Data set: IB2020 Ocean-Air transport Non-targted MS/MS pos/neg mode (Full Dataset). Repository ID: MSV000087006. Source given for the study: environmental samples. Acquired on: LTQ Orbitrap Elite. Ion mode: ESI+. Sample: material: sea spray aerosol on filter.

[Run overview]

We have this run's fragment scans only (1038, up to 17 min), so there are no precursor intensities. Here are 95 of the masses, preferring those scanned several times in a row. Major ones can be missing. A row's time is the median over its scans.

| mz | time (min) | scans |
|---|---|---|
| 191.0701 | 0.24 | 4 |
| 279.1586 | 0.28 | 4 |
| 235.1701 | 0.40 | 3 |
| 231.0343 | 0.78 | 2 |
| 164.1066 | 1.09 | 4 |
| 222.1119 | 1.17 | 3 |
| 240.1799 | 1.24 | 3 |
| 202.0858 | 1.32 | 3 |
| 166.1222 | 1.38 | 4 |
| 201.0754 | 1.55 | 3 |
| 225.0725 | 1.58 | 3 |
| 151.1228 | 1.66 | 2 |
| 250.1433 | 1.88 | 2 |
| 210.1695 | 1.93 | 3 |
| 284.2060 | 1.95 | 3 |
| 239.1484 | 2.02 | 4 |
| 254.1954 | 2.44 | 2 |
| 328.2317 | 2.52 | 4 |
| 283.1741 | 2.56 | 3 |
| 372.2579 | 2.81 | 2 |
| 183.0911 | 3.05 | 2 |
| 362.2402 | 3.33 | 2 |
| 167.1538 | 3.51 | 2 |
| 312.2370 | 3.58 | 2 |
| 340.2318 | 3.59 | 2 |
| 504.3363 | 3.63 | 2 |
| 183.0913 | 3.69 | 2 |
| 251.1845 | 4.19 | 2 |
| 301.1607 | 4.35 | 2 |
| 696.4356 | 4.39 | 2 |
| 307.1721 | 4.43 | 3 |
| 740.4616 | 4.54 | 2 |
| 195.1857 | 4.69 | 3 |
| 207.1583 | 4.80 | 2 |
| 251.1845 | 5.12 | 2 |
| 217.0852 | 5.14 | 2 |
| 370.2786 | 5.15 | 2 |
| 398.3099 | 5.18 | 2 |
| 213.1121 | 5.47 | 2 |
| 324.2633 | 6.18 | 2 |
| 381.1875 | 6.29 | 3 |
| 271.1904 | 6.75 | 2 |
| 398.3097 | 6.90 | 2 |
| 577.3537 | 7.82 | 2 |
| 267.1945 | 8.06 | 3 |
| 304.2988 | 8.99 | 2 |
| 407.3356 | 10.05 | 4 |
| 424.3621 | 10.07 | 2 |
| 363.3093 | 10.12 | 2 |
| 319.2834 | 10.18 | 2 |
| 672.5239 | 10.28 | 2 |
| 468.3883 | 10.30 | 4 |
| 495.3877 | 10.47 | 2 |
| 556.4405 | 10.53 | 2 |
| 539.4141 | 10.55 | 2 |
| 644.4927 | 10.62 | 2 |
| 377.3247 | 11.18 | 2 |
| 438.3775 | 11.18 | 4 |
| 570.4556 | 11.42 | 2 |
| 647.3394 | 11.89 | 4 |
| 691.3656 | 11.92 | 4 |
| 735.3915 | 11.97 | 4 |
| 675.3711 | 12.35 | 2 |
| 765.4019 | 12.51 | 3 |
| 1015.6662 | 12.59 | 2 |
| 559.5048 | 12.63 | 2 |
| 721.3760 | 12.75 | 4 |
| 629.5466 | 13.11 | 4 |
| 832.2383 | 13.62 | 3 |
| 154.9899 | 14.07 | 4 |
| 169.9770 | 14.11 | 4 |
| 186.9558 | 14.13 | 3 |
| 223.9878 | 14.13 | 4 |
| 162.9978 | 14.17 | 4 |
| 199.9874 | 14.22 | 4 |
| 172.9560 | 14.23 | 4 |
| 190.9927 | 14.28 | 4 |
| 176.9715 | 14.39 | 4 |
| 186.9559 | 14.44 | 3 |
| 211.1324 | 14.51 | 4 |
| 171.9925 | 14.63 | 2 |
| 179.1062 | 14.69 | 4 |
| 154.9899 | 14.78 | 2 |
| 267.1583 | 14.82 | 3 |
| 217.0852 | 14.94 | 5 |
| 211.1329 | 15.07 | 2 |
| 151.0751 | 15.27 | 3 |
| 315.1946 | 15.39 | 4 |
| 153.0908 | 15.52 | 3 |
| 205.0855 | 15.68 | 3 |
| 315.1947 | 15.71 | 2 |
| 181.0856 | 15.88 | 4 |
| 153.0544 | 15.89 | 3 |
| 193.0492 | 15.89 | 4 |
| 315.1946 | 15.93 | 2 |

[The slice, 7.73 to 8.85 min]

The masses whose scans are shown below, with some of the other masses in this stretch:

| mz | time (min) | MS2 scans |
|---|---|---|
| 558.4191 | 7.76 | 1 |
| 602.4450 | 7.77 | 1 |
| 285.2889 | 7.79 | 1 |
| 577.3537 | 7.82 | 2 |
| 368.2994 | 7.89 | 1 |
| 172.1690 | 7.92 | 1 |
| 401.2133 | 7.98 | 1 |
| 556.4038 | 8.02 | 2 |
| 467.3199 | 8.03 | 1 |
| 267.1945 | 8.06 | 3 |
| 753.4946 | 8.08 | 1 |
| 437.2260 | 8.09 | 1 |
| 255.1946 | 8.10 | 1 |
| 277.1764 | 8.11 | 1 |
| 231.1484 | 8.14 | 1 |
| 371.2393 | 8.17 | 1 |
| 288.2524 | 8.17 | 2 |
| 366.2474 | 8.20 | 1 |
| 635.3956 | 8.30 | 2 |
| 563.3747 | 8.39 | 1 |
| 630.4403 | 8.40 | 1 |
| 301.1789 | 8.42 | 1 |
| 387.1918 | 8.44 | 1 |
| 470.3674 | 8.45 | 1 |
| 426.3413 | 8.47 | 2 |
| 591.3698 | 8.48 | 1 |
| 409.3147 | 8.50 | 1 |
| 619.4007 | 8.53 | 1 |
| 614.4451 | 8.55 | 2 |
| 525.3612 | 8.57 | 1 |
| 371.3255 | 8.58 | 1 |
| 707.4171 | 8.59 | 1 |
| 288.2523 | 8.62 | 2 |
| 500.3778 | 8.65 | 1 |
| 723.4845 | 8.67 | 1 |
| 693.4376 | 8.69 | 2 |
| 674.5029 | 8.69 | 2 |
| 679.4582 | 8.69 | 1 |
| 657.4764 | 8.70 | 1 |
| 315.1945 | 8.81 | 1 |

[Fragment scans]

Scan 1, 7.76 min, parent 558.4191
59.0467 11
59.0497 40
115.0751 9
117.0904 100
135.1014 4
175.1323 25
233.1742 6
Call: Likely PPG (9), CC(O)COC(C)COC(C)COC(C)COC(C)COC(C)COC(C)COC(C)COC(C)CO (C27H56O10, [M+NH4]+). Likely class: Organooxygen compounds.
Ranked candidates for C27H56O10 [M+NH4]+:
PPG (9), CC(O)COC(C)COC(C)COC(C)COC(C)COC(C)COC(C)COC(C)COC(C)CO (0.70)
not listed (0.30)
Fragment ions:
59.0497 C3H7O+
115.0751 C6H11O2+
117.0904 C6H13O2+
135.1014 C6H15O3+
175.1323 C9H19O3+
233.1742 C12H25O4+

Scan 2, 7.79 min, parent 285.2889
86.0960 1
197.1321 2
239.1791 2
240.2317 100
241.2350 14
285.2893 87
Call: Likely formula C17H36N2O ([M+H]+, ion C17H37N2O+).
Ranked candidates for C17H36N2O [M+H]+:
N-[3-(Dimethylamino)propyl]dodecanamide, CCCCCCCCCCCC(=O)NCCCN(C)C (0.30)
N-[2-(dimethylamino)ethyl]tridecanamide, CCCCCCCCCCCCC(=O)NCCN(C)C (0.06)
N-[3-(ethylamino)propyl]dodecanamide, CCCCCCCCCCCC(=O)NCCCNCC (0.05)
not listed (0.59)
Fragment ions:
240.2317 C15H30NO+ (C2H7N lost)
285.2893 C17H37N2O+ precursor

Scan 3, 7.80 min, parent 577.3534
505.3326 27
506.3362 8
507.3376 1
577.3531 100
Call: Likely formula C27H54O11 ([M+Na]+, ion C27H54NaO11+). Another ion of the same compound would help confirm this.
Fragment ions:
505.3326 C24H50NaO9+ (C3H4O2 lost)
577.3531 C27H54NaO11+ precursor

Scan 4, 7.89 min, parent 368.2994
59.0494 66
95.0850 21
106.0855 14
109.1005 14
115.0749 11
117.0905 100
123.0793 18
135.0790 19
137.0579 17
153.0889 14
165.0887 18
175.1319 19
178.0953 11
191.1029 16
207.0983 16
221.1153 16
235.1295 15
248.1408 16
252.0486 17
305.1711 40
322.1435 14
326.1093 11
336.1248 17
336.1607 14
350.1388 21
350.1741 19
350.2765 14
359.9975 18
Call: Tentative composition C18H42NO6+. Another ion of the same compound would help confirm this.

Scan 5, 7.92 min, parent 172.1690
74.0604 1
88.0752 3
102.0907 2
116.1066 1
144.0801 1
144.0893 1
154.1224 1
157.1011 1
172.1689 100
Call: Likely formula C10H21NO ([M+H]+, ion C10H22NO+).
Ranked candidates for C10H21NO [M+H]+:
Decanamide, CCCCCCCCCC(N)=O (0.13)
not listed (0.87)
Fragment ions:
74.0604 C3H8NO+ (C7H14 lost)
88.0752 C4H10NO+ (C6H12 lost)
102.0907 C5H12NO+ (C5H10 lost)
116.1066 C6H14NO+ (C4H8 lost)
172.1689 C10H22NO+ precursor

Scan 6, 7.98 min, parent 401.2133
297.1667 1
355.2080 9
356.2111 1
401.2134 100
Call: Tentative composition C18H34NaO8+. A better scan would help confirm this.
Fragment ions:
297.1667 C14H26NaO5+
355.2080 C17H32NaO6+ (CH2O2 lost)
401.2134 C18H34NaO8+ precursor

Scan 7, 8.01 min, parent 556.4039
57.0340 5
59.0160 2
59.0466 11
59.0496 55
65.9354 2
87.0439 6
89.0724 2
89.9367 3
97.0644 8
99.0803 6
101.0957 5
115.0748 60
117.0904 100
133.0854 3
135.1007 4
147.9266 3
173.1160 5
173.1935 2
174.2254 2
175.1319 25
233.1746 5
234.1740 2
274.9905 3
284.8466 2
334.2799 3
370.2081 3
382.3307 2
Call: Likely formula C27H54O10 ([M+NH4]+, ion C27H58NO10+). Likely class: Organooxygen compounds.
Fragment ions:
57.0340 C3H5O+
59.0496 C3H7O+
87.0439 C4H7O2+
97.0644 C6H9O+
99.0803 C6H11O+
101.0957 C6H13O+
115.0748 C6H11O2+
117.0904 C6H13O2+
135.1007 C6H15O3+
173.1160 C9H17O3+
175.1319 C9H19O3+
233.1746 C12H25O4+

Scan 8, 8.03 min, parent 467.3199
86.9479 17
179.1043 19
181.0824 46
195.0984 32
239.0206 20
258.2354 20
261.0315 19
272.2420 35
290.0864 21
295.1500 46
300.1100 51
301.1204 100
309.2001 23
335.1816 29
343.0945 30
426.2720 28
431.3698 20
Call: Composition C23H47O9+; not identified further. A better scan would help confirm this.

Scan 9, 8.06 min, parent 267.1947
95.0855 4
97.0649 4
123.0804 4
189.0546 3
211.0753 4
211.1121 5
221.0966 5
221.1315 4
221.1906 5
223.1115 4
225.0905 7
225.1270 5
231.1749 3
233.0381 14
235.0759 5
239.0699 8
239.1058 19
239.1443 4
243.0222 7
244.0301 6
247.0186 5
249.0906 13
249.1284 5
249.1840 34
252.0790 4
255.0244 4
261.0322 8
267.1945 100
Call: Likely formula C16H26O3 ([M+H]+, ion C16H27O3+).

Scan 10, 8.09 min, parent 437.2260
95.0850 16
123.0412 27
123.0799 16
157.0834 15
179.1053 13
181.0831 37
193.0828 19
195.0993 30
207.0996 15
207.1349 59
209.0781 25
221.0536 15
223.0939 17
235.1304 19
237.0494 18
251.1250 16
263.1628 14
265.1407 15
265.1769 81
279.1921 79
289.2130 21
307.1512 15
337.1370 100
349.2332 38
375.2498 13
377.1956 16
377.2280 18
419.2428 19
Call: [M+Na]+ of C18H39O8P; a weak lead is bis(2-butoxyethyl) 2-(3-hydroxybutoxy)ethyl phosphate, CCCCOCCOP(=O)(OCCOCCCC)OCCOCCC(C)O or something close to it. A better scan would help confirm this.
Ranked candidates for C18H39O8P [M+Na]+:
bis(2-butoxyethyl) 2-(3-hydroxybutoxy)ethyl phosphate, CCCCOCCOP(=O)(OCCOCCCC)OCCOCCC(C)O (0.22)
not listed (0.78)
Fragment ions:
95.0850 C7H11+
123.0799 C8H11O+
157.0834 C6H14NaO3+
179.1053 C11H15O2+
221.0536 C6H15NaO5P+
237.0494 C6H15NaO6P+
263.1628 C16H23O3+
337.1370 C12H27NaO7P+

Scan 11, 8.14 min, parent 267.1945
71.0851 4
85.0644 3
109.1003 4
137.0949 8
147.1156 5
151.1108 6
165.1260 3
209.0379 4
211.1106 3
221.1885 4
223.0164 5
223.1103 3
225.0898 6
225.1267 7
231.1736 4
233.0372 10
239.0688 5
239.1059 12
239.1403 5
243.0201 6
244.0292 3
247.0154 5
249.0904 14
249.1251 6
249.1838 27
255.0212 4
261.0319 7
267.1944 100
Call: Likely formula C16H26O3 ([M+H]+, ion C16H27O3+).

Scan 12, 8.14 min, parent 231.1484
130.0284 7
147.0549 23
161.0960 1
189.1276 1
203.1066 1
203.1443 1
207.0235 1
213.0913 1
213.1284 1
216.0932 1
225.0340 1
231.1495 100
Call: [M+H]+ of C14H18N2O; best candidate, uncertain: 4-cyano-N-hexylbenzamide, CCCCCCNC(=O)c1ccc(C#N)cc1.
Ranked candidates for C14H18N2O [M+H]+:
4-cyano-N-hexylbenzamide, CCCCCCNC(=O)c1ccc(C#N)cc1 (0.50)
not listed (0.50)
Fragment ions:
147.0549 C8H7N2O+ (C6H12 lost)
231.1495 C14H19N2O+ precursor

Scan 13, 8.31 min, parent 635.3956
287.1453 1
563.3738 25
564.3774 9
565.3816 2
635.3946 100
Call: Likely formula C30H60O12 ([M+Na]+, ion C30H60NaO12+). Another ion of the same compound would help confirm this.
Fragment ions:
563.3738 C27H56NaO10+ (C3H4O2 lost)
635.3946 C30H60NaO12+ precursor

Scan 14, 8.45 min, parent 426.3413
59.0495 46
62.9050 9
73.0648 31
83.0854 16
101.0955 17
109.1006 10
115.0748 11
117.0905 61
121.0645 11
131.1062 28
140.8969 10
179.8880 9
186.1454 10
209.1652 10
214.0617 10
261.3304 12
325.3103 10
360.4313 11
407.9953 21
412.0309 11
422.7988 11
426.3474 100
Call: Small ions: 131.1062 C7H15O2+, 121.0645 C8H9O+, 117.0905 C6H13O2+, 115.0748 C6H11O2+, 109.1006 C8H13+, 101.0955 C6H13O+, 83.0854 C6H11+, 73.0648 C4H9O+.

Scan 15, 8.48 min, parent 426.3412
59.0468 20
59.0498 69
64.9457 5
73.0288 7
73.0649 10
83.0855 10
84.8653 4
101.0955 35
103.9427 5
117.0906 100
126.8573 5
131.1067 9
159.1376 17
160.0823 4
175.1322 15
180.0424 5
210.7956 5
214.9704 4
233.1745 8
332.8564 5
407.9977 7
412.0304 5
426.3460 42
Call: Likely formula C21H44O7 ([M+NH4]+, ion C21H48NO7+). Likely class: Organooxygen compounds.
Ranked candidates for C21H44O7 [M+NH4]+:
CC(O)COC(C)COC(C)COC(C)COC(C)COC(C)COC(C)C (in silico) (0.12)
CC(C)OC(C)COC(C)COC(C)COC(C)COC(C)COC(C)CO (0.09)
not listed (0.79)
Fragment ions:
59.0498 C3H7O+
73.0288 C3H5O2+
73.0649 C4H9O+
83.0855 C6H11+
101.0955 C6H13O+
117.0906 C6H13O2+
131.1067 C7H15O2+
159.1376 C9H19O2+
175.1322 C9H19O3+
233.1745 C12H25O4+
426.3460 C21H48NO7+ precursor

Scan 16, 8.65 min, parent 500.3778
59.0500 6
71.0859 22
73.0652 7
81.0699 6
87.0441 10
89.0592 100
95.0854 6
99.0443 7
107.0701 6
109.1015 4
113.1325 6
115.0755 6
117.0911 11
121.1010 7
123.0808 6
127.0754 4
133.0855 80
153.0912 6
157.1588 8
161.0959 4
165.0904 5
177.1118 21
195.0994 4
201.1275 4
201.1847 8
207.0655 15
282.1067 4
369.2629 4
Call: Likely formula C24H50O9 ([M+NH4]+, ion C24H54NO9+).
Fragment ions:
71.0859 C5H11+
73.0652 C4H9O+
81.0699 C6H9+
87.0441 C4H7O2+
89.0592 C4H9O2+
95.0854 C7H11+
99.0443 C5H7O2+
107.0701 C4H11O3+
109.1015 C8H13+
113.1325 C8H17+
115.0755 C6H11O2+
117.0911 C6H13O2+
121.1010 C9H13+
123.0808 C8H11O+
133.0855 C6H13O3+
153.0912 C9H13O2+
157.1588 C10H21O+
161.0959 C11H13O+
165.0904 C10H13O2+
177.1118 C8H17O4+
201.1847 C12H25O2+

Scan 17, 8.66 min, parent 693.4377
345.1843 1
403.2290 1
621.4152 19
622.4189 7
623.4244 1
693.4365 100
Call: Likely formula C33H66O13 ([M+Na]+, ion C33H66NaO13+). Another ion of the same compound would help confirm this.
Fragment ions:
403.2290 C18H36NaO8+
621.4152 C30H62NaO11+ (C3H4O2 lost)
693.4365 C33H66NaO13+ precursor

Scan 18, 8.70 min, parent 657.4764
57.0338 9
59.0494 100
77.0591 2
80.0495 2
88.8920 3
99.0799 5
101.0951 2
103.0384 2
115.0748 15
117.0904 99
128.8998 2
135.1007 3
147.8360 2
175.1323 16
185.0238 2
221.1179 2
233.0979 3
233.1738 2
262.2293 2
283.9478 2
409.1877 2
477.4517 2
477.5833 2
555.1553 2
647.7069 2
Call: Best structure, with high confidence: PPG (11), CC(O)COC(C)COC(C)COC(C)COC(C)COC(C)COC(C)COC(C)COC(C)COC(C)COC(C)CO (C33H68O12, [M+H]+).
Ranked candidates for C33H68O12 [M+H]+:
PPG (11), CC(O)COC(C)COC(C)COC(C)COC(C)COC(C)COC(C)COC(C)COC(C)COC(C)COC(C)CO (0.91)
not listed (0.09)
Fragment ions:
57.0338 C3H5O+
59.0494 C3H7O+
99.0799 C6H11O+
115.0748 C6H11O2+
117.0904 C6H13O2+
175.1323 C9H19O3+

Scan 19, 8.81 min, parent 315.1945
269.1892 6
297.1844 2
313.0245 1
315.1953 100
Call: Likely formula C20H26O3 ([M+H]+, ion C20H27O3+).
Fragment ions:
269.1892 C19H25O+ (CH2O2 lost)
297.1844 C20H25O2+ (H2O lost)
315.1953 C20H27O3+ precursor

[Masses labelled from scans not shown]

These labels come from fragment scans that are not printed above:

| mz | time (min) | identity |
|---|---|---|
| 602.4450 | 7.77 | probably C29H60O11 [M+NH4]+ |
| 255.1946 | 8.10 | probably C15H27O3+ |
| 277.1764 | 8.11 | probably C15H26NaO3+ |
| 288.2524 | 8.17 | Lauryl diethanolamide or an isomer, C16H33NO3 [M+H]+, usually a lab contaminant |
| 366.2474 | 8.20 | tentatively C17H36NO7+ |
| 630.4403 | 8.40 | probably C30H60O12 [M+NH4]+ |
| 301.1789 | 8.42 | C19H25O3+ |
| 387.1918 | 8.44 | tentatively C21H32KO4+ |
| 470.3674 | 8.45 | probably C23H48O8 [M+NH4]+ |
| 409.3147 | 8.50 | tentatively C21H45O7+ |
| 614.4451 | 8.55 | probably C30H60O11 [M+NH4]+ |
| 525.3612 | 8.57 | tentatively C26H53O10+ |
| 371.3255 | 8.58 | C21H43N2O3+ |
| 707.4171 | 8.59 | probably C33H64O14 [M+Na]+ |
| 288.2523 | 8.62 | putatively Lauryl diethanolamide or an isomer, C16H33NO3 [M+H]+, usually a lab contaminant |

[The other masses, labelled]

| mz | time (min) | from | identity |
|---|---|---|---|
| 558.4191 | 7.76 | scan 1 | likely PPG (9), C27H56O10 [M+NH4]+, usually a lab contaminant |
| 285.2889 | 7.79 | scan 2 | probably C17H36N2O [M+H]+ |
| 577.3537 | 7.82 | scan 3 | probably C27H54O11 [M+Na]+ |
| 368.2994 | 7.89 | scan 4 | tentatively C18H42NO6+ |
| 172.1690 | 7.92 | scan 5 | probably C10H21NO [M+H]+ |
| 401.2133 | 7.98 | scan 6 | tentatively C18H34NaO8+ |
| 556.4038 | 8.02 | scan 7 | probably C27H54O10 [M+NH4]+ |
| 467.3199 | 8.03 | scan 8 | probably C23H47O9+ |
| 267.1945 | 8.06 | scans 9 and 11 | probably C16H26O3 [M+H]+ |
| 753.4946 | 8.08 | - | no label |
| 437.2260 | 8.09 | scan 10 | tentatively bis(2-butoxyethyl) 2-(3-hydroxybutoxy)ethyl phosphate or an isomer, C18H39O8P [M+Na]+, usually a lab contaminant |
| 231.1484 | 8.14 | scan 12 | tentatively 4-cyano-N-hexylbenzamide, C14H18N2O [M+H]+ |
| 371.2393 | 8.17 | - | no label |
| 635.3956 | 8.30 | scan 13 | probably C30H60O12 [M+Na]+ |
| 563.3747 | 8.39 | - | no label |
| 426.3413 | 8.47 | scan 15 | probably C21H44O7 [M+NH4]+ |
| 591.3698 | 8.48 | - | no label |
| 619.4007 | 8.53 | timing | probably [M+Na]+ of the molecule that gives 614.4451 (C30H60O11) |
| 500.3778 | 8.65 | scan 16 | probably C24H50O9 [M+NH4]+ |
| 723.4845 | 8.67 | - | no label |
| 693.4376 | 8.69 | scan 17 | probably C33H66O13 [M+Na]+ |
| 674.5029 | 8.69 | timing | probably [M+NH4]+ of the molecule that gives 657.4764 (PPG (11)), usually a lab contaminant |
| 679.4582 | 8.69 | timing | probably [M+Na]+ of the molecule that gives 657.4764 (PPG (11)), usually a lab contaminant |
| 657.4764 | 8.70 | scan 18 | PPG (11), C33H68O12 [M+H]+, usually a lab contaminant |
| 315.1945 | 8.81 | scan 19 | probably C20H26O3 [M+H]+ |

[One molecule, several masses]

- At 8.55 min, 2 masses probably come from one molecule, C30H60O11: 614.4451 [M+NH4]+ and 619.4007 [M+Na]+.
- At 8.70 min, 3 masses probably come from one molecule, PPG (11) (C33H68O12), usually a lab contaminant: 657.4764 [M+H]+, 679.4582 [M+Na]+ and 674.5029 [M+NH4]+.